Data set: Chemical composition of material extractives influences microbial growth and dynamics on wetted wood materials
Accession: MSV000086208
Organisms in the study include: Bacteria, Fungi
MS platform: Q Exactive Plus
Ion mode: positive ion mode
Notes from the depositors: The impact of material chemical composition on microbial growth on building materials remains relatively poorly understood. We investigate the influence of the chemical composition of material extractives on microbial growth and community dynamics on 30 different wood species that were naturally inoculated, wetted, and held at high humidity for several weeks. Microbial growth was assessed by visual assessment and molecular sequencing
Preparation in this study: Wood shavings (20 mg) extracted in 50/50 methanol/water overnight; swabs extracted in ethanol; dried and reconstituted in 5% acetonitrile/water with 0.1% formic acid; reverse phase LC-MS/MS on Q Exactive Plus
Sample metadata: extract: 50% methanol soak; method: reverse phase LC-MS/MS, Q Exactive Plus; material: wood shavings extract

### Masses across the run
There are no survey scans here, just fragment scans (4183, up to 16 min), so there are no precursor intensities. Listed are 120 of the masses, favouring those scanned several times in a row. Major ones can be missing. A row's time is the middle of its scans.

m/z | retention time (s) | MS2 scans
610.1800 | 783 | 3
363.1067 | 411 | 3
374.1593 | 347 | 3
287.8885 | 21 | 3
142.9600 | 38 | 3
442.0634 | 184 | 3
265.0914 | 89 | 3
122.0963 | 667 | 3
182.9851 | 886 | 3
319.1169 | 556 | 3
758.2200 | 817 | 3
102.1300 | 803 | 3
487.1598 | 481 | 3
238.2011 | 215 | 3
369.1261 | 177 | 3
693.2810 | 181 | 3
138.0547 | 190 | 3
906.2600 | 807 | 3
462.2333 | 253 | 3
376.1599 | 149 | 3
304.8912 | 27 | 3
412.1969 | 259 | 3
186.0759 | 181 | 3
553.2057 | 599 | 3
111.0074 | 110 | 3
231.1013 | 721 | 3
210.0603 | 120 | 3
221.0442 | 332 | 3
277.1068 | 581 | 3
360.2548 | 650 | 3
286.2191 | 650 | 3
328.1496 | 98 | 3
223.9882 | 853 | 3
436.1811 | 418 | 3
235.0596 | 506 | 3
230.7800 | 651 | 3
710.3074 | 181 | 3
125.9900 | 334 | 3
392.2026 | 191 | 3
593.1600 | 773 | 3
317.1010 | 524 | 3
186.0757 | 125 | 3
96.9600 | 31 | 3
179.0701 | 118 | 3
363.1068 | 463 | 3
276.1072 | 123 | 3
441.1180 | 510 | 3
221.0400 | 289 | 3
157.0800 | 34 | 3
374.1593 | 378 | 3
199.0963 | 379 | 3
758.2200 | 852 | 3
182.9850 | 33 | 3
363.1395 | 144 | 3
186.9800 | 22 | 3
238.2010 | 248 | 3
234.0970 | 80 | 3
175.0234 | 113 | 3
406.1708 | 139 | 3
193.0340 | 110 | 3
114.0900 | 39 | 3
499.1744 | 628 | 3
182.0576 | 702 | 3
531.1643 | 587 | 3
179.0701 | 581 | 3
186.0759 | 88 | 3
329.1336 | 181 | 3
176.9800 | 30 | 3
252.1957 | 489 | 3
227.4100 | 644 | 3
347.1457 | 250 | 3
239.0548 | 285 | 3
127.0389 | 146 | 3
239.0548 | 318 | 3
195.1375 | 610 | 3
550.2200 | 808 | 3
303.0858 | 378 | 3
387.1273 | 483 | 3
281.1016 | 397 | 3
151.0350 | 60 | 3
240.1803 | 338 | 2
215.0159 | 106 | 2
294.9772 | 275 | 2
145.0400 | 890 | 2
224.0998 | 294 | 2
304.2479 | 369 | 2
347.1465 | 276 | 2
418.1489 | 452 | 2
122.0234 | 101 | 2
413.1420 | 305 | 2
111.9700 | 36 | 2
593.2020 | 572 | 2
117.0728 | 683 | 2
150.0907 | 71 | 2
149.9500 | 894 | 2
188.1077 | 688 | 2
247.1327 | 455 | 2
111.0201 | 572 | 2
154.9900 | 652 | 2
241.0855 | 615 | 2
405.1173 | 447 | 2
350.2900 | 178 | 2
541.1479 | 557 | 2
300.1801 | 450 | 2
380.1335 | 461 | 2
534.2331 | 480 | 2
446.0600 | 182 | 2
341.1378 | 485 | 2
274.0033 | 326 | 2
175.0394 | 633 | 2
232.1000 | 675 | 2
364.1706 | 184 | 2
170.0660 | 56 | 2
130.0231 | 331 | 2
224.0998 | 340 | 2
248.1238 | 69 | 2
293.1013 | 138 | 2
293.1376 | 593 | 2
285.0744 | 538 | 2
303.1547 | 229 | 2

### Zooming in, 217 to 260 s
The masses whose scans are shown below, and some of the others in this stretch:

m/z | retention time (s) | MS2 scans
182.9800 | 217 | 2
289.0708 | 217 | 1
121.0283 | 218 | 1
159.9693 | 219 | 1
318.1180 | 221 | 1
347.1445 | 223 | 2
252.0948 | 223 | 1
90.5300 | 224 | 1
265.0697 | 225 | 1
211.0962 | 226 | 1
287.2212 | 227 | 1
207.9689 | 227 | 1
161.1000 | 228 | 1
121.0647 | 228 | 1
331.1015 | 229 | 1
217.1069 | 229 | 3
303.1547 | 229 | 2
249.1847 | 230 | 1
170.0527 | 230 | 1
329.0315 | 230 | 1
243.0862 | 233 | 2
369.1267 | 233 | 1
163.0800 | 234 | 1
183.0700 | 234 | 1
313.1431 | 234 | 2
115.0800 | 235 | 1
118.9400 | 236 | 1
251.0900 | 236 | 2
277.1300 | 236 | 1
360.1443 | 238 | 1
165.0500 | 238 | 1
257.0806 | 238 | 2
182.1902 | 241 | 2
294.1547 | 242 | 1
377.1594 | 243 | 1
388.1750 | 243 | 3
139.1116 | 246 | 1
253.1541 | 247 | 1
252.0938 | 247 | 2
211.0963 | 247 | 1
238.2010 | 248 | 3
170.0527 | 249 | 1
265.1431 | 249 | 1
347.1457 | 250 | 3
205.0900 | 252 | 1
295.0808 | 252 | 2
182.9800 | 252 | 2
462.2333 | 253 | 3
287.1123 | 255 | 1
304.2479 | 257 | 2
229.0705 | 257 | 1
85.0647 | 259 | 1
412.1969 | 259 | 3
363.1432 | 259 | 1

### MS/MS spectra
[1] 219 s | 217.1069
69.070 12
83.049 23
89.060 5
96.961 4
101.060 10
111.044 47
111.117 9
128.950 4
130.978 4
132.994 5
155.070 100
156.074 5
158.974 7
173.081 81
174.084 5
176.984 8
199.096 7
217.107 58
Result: Ion formula C10H17O5+; adduct and structure open.
Peak formulas, by exact mass:
- 69.070 C5H9+
- 83.049 C5H7O+
- 89.060 C4H9O2+
- 101.060 C5H9O2+
- 111.044 C6H7O2+
- 111.117 C8H15+
- 155.070 C8H11O3+ (C2H6O2 lost)
- 173.081 C8H13O4+ (C2H4O lost)
- 199.096 C10H15O4+ (H2O lost)
- 217.107 C10H17O5+ (precursor)

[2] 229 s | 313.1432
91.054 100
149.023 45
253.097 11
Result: Benzyl butyl phthalate, CCCCOC(=O)c1ccccc1C(=O)OCc1ccccc1 or a close isomer (C19H20O4, [M+H]+).
Structure candidates for C19H20O4 [M+H]+, most likely first:
- Benzyl butyl phthalate, CCCCOC(=O)c1ccccc1C(=O)OCc1ccccc1, p=42%
- not listed, p=58%
Peak formulas, by exact mass:
- 91.054 C7H7+
- 149.023 C8H5O3+

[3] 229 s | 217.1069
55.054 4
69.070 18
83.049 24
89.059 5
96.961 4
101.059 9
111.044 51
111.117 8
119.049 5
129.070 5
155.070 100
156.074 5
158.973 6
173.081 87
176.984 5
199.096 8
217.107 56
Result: Ion formula C10H17O5+; adduct and structure open.
Peak formulas, by exact mass:
- 55.054 C4H7+
- 69.070 C5H9+
- 83.049 C5H7O+
- 89.059 C4H9O2+
- 101.059 C5H9O2+
- 111.044 C6H7O2+
- 111.117 C8H15+
- 119.049 C8H7O+
- 155.070 C8H11O3+ (C2H6O2 lost)
- 173.081 C8H13O4+ (C2H4O lost)
- 199.096 C10H15O4+ (H2O lost)
- 217.107 C10H17O5+ (precursor)

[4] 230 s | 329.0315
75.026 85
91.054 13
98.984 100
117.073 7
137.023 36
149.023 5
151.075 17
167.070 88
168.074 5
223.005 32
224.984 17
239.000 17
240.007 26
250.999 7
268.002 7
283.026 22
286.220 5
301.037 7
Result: Neutral losses: CH2O2 to 283.026. Formula candidates: C11H14NaO8S+ 0.13.

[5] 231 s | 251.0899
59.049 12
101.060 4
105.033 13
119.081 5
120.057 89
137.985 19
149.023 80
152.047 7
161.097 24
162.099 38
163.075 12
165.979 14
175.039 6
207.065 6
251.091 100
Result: C13H15O5+; most likely C13H14O5 as [M+H]+. No structure assigned.
Peak formulas, by exact mass:
- 59.049 C3H7O+
- 101.060 C5H9O2+
- 105.033 C7H5O+
- 149.023 C8H5O3+
- 161.097 C11H13O+ (C2H2O4 lost)
- 163.075 C10H11O2+ (C3H4O3 lost)
- 175.039 C10H7O3+ (C3H8O2 lost)
- 207.065 C11H11O4+ (C2H4O lost)
- 251.091 C13H15O5+ (precursor)

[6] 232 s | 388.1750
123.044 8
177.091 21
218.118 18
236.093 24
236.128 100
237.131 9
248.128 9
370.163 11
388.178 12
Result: C21H26NO6+; most likely C21H25NO6 as [M+H]+. No structure assigned.
Peak formulas, by exact mass:
- 123.044 C7H7O2+
- 177.091 C11H13O2+
- 218.118 C13H16NO2+
- 236.093 C12H14NO4+
- 236.128 C13H18NO3+
- 248.128 C14H18NO3+
- 370.163 C21H24NO5+ (H2O lost)
- 388.178 C21H26NO6+ (precursor)

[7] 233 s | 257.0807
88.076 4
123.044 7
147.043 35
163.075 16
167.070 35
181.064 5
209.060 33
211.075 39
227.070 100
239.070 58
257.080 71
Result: C15H13O4+; most likely C15H12O4 as [M+H]+. No structure assigned.
Structure candidates for C15H12O4 [M+H]+, most likely first:
- 8-hydroxy-1-(hydroxymethyl)-3-methylxanthen-9-one, Cc1cc(CO)c2c(=O)c3c(O)cccc3oc2c1, p=9%
- Oc1cc2c(c3c1OCO3)-c1c(O)cccc1CC2, p=5%
- Aloe emodin anthrone, O=C1c2c(O)cccc2Cc2cc(CO)cc(O)c21, p=4%
- not listed, p=82%
Peak formulas, by exact mass:
- 123.044 C7H7O2+
- 147.043 C9H7O2+
- 181.064 C13H9O+ (C2H4O3 lost)
- 209.060 C14H9O2+ (CH4O2 lost)
- 211.075 C14H11O2+ (CH2O2 lost)
- 227.070 C14H11O3+ (CH2O lost)
- 239.070 C15H11O3+ (H2O lost)
- 257.080 C15H13O4+ (precursor)

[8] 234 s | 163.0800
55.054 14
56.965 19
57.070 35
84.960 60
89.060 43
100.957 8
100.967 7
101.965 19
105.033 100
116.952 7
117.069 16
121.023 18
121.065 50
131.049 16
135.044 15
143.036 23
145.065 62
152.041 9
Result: Low-mass fragments fit 89.060 C4H9O2+, 57.070 C4H9+, 55.054 C4H7+. Commonly read as 89.060 (polyethylene glycol unit), though other structures fit.

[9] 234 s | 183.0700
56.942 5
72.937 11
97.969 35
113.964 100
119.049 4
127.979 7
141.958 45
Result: Probably not a sample metabolite as such: iron adduct ion, FeC8H17N+.

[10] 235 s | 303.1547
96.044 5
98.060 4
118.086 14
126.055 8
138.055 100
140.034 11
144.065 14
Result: Ion formula probably C13H23N2O6+.
Peak formulas, by exact mass:
- 96.044 C5H6NO+
- 98.060 C5H8NO+
- 118.086 C5H12NO2+
- 126.055 C6H8NO2+
- 138.055 C7H8NO2+
- 140.034 C6H6NO3+
- 144.065 C6H10NO3+

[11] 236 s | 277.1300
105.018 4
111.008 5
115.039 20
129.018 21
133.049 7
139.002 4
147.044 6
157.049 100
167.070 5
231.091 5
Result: C12H20O7, seen as [M+H]+; assigned to Triethyl citrate, CCOC(=O)CC(O)(CC(=O)OCC)C(=O)OCC. Likely class: Carboxylic acids and derivatives.
Structure candidates for C12H20O7 [M+H]+, most likely first:
- Triethyl citrate, CCOC(=O)CC(O)(CC(=O)OCC)C(=O)OCC, p=92%
- not listed, p=8%
Peak formulas, by exact mass:
- 105.018 C3H5O4+
- 111.008 C5H3O3+
- 115.039 C5H7O3+
- 129.018 C5H5O4+
- 133.049 C5H9O4+
- 147.044 C9H7O2+
- 157.049 C7H9O4+
- 167.070 C9H11O3+

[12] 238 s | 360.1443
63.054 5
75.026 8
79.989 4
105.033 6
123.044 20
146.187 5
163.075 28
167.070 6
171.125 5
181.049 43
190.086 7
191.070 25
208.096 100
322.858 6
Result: C19H22NO6+; most likely C19H21NO6 as [M+H]+. No structure assigned.
Peak formulas, by exact mass:
- 105.033 C7H5O+
- 123.044 C7H7O2+
- 163.075 C10H11O2+
- 167.070 C9H11O3+
- 181.049 C9H9O4+
- 190.086 C11H12NO2+
- 191.070 C11H11O3+
- 208.096 C11H14NO3+

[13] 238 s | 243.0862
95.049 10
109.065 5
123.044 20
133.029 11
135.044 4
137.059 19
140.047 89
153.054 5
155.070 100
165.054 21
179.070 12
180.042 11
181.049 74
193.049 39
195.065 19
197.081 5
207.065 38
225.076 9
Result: C11H15O6+; most likely C11H14O6 as [M+H]+. No structure assigned. Likely class: Organooxygen compounds.
Structure candidates for C11H14O6 [M+H]+, most likely first:
- 2,3-dihydroxy-1-(4-hydroxy-3,5-dimethoxyphenyl)propan-1-one, COc1cc(C(=O)C(O)CO)cc(OC)c1O, p=48%
- methyl 2-hydroxy-2-(4-hydroxy-3,5-dimethoxyphenyl)acetate, COC(=O)C(O)c1cc(OC)c(O)c(OC)c1, p=4%
- not listed, p=48%
Peak formulas, by exact mass:
- 95.049 C6H7O+
- 109.065 C7H9O+
- 123.044 C7H7O2+
- 133.029 C8H5O2+
- 135.044 C8H7O2+
- 137.059 C8H9O2+
- 153.054 C8H9O3+ (C3H6O3 lost)
- 155.070 C8H11O3+ (C3H4O3 lost)
- 165.054 C9H9O3+ (C2H6O3 lost)
- 179.070 C10H11O3+ (CH2O2 + H2O lost)
- 181.049 C9H9O4+ (C2H6O2 lost)
- 193.049 C10H9O4+
- 195.065 C10H11O4+ (CH4O2 lost)
- 197.081 C10H13O4+ (CH2O2 lost)
- 207.065 C11H11O4+ (2 H2O lost)
- 225.076 C11H13O5+ (H2O lost)

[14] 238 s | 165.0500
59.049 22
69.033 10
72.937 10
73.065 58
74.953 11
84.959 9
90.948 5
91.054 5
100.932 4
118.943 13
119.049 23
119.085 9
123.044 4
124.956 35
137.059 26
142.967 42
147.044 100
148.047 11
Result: Unknown.

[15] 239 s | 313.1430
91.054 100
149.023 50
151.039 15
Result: Benzyl butyl phthalate, CCCCOC(=O)c1ccccc1C(=O)OCc1ccccc1 or a close isomer (C19H20O4, [M+H]+). Likely class: Benzene and substituted derivatives.
Structure candidates for C19H20O4 [M+H]+, most likely first:
- Benzyl butyl phthalate, CCCCOC(=O)c1ccccc1C(=O)OCc1ccccc1, p=48%
- not listed, p=52%
Peak formulas, by exact mass:
- 91.054 C7H7+
- 149.023 C8H5O3+
- 151.039 C8H7O3+

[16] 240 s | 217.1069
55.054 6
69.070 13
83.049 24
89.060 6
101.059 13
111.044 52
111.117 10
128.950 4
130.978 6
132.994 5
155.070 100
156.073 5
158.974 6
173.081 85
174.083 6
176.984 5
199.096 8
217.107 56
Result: Ion formula C10H17O5+; adduct and structure open.
Peak formulas, by exact mass:
- 55.054 C4H7+
- 69.070 C5H9+
- 83.049 C5H7O+
- 89.060 C4H9O2+
- 101.059 C5H9O2+
- 111.044 C6H7O2+
- 111.117 C8H15+
- 155.070 C8H11O3+ (C2H6O2 lost)
- 173.081 C8H13O4+ (C2H4O lost)
- 199.096 C10H15O4+ (H2O lost)
- 217.107 C10H17O5+ (precursor)

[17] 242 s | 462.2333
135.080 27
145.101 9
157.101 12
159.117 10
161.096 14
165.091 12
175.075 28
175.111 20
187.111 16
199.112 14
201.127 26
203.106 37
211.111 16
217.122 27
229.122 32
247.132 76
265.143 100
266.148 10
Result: C21H36NO10+; most likely C21H32O10 as [M+NH4]+. No structure assigned.
Structure candidates for C21H32O10 [M+NH4]+, most likely first:
- dihydrophaseic acid 4-O-glucoside, CC(C=CC1(O)C2(C)COC1(C)CC(OC1OC(CO)C(O)C(O)C1O)C2)=CC(=O)O, p=27%
- CC1C2(OC3OC(CO)C(O)C(O)C3O)CC34CC(=O)OC3(CC(O)C4C)C1(C)CO2, p=5%
- not listed, p=68%
Peak formulas, by exact mass:
- 135.080 C9H11O+
- 145.101 C11H13+
- 157.101 C12H13+
- 159.117 C12H15+
- 161.096 C11H13O+
- 165.091 C10H13O2+
- 175.075 C11H11O2+
- 175.111 C12H15O+
- 187.111 C13H15O+
- 199.112 C14H15O+
- 201.127 C14H17O+
- 203.106 C13H15O2+
- 211.111 C15H15O+
- 217.122 C14H17O2+
- 229.122 C15H17O2+
- 247.132 C15H19O3+
- 265.143 C15H21O4+

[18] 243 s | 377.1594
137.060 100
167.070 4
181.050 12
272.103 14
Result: C20H25O7+; most likely C20H24O7 as [M+H]+. No structure assigned.
Peak formulas, by exact mass:
- 137.060 C8H9O2+
- 167.070 C9H11O3+
- 181.050 C9H9O4+

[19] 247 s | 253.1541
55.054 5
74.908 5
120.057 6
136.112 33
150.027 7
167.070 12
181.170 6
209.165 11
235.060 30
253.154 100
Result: Neutral losses: CO2 to 209.165. Low-mass fragments fit 136.112 C9H14N+, 55.054 C4H7+.

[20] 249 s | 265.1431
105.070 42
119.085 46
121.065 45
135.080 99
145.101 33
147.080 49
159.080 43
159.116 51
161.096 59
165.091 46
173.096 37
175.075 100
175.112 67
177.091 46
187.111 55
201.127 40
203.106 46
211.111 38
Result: Ion formula C15H21O4+; adduct and structure open.
Peak formulas, by exact mass:
- 105.070 C8H9+
- 119.085 C9H11+
- 121.065 C8H9O+
- 135.080 C9H11O+
- 145.101 C11H13+
- 147.080 C10H11O+
- 159.080 C11H11O+
- 159.116 C12H15+
- 161.096 C11H13O+
- 165.091 C10H13O2+
- 173.096 C12H13O+ (C3H8O3 lost)
- 175.075 C11H11O2+ (C4H10O2 lost)
- 175.112 C12H15O+ (C3H6O3 lost)
- 177.091 C11H13O2+ (C4H8O2 lost)
- 187.111 C13H15O+ (C2H6O3 lost)
- 201.127 C14H17O+ (CH2O2 + H2O lost)
- 203.106 C13H15O2+ (C2H6O2 lost)
- 211.111 C15H15O+ (3 H2O lost)

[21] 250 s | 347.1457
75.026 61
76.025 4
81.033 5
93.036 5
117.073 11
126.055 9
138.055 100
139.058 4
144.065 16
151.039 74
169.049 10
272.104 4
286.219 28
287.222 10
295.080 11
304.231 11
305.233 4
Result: Ion formula probably C14H23N2O8+.
Structure candidates for C14H24N2O9 [M+H-H2O]+, most likely first:
- (NAM)-A, CC(=O)NC1C(O)OC(CO)C(O)C1OC(C)C(=O)NC(C)C(=O)O, p=11%
- not listed, p=89%
Peak formulas, by exact mass:
- 81.033 C5H5O+
- 126.055 C6H8NO2+
- 138.055 C7H8NO2+
- 144.065 C6H10NO3+
- 151.039 C8H7O3+
- 169.049 C8H9O4+

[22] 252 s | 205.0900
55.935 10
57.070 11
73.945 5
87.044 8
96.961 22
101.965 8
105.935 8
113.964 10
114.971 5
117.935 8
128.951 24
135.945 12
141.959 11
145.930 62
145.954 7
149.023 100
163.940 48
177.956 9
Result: Low-mass fragments fit 87.044 C4H7O2+, 57.070 C4H9+.

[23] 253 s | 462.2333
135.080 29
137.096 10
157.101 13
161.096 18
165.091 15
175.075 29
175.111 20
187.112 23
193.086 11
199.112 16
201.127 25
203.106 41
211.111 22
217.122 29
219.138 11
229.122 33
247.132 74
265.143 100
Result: C21H36NO10+; most likely C21H32O10 as [M+NH4]+. No structure assigned. Likely class: Prenol lipids.
Structure candidates for C21H32O10 [M+NH4]+, most likely first:
- dihydrophaseic acid 4-O-glucoside, CC(C=CC1(O)C2(C)COC1(C)CC(OC1OC(CO)C(O)C(O)C1O)C2)=CC(=O)O, p=27%
- CC1C2(OC3OC(CO)C(O)C(O)C3O)CC34CC(=O)OC3(CC(O)C4C)C1(C)CO2, p=5%
- not listed, p=68%
Peak formulas, by exact mass:
- 135.080 C9H11O+
- 137.096 C9H13O+
- 157.101 C12H13+
- 161.096 C11H13O+
- 165.091 C10H13O2+
- 175.075 C11H11O2+
- 175.111 C12H15O+
- 187.112 C13H15O+
- 193.086 C11H13O3+
- 199.112 C14H15O+
- 201.127 C14H17O+
- 203.106 C13H15O2+
- 211.111 C15H15O+
- 217.122 C14H17O2+
- 219.138 C14H19O2+
- 229.122 C15H17O2+
- 247.132 C15H19O3+
- 265.143 C15H21O4+

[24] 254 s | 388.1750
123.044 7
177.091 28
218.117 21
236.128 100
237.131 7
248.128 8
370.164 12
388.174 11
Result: C21H26NO6+; most likely C21H25NO6 as [M+H]+. No structure assigned.
Peak formulas, by exact mass:
- 123.044 C7H7O2+
- 177.091 C11H13O2+
- 218.117 C13H16NO2+
- 236.128 C13H18NO3+
- 248.128 C14H18NO3+
- 370.164 C21H24NO5+ (H2O lost)
- 388.174 C21H26NO6+ (precursor)

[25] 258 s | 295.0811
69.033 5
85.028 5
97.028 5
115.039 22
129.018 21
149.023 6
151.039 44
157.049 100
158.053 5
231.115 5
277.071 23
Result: Ion formula probably C14H15O7+.
Peak formulas, by exact mass:
- 69.033 C4H5O+
- 85.028 C4H5O2+
- 97.028 C5H5O2+
- 115.039 C5H7O3+
- 129.018 C5H5O4+
- 149.023 C8H5O3+
- 151.039 C8H7O3+
- 157.049 C7H9O4+
- 277.071 C14H13O6+ (H2O lost)

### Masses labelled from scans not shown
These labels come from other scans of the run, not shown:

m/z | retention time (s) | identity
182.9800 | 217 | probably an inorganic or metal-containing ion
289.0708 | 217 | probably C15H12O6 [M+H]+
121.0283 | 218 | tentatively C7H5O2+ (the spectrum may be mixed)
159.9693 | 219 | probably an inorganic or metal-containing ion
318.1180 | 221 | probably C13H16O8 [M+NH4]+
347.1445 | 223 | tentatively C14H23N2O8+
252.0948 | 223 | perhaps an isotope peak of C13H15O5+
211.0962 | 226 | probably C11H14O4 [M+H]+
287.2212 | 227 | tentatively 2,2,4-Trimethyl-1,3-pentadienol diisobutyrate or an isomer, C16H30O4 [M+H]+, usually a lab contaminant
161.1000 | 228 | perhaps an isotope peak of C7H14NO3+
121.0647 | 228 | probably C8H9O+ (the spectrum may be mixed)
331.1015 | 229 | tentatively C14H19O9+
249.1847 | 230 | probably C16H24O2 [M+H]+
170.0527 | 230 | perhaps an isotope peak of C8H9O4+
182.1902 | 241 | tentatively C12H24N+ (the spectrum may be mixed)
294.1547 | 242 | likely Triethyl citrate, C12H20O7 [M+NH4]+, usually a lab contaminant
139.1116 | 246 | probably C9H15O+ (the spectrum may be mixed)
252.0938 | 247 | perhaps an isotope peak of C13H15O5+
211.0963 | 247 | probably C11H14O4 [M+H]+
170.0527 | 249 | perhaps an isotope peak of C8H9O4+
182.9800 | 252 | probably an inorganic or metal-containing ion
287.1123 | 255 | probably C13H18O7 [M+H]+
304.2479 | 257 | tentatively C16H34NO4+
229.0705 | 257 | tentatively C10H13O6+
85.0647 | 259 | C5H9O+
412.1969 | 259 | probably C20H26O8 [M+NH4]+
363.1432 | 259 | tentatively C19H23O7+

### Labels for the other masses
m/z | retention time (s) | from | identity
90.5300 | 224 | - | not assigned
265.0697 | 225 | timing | probably [M+H-2H2O]+ of the molecule that gives 318.1180 (C13H16O8)
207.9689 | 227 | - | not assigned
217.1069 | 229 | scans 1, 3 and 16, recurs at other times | C10H17O5+ (perhaps background, or a peak's tail)
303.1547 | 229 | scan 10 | tentatively C13H23N2O6+
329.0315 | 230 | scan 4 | not assigned
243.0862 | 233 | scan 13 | probably C11H14O6 [M+H]+
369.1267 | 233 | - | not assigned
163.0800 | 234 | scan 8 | not assigned
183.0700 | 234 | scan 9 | probably an iron adduct ion
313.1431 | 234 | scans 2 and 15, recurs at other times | Benzyl butyl phthalate or an isomer, C19H20O4 [M+H]+, usually a lab contaminant (perhaps background, or a peak's tail)
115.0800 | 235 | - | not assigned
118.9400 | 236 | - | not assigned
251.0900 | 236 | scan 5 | probably C13H14O5 [M+H]+
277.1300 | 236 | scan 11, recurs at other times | Triethyl citrate, C12H20O7 [M+H]+, usually a lab contaminant (perhaps background, or a peak's tail)
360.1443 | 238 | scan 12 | probably C19H21NO6 [M+H]+
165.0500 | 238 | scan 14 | not assigned
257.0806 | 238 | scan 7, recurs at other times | probably C15H12O4 [M+H]+ (perhaps background, or a peak's tail)
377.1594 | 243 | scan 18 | probably C20H24O7 [M+H]+
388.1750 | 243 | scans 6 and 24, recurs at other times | probably C21H25NO6 [M+H]+ (perhaps background, or a peak's tail)
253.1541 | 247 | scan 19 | not assigned
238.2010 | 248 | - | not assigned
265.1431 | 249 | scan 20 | C15H21O4+
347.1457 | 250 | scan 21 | tentatively C14H23N2O8+
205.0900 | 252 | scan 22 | not assigned
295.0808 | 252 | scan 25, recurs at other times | tentatively C14H15O7+ (perhaps background, or a peak's tail)
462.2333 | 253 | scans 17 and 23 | probably C21H32O10 [M+NH4]+

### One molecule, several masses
- At 221 s, 2 masses probably come from one molecule, C13H16O8: 318.1180 [M+NH4]+ and 265.0697 [M+H-2H2O]+.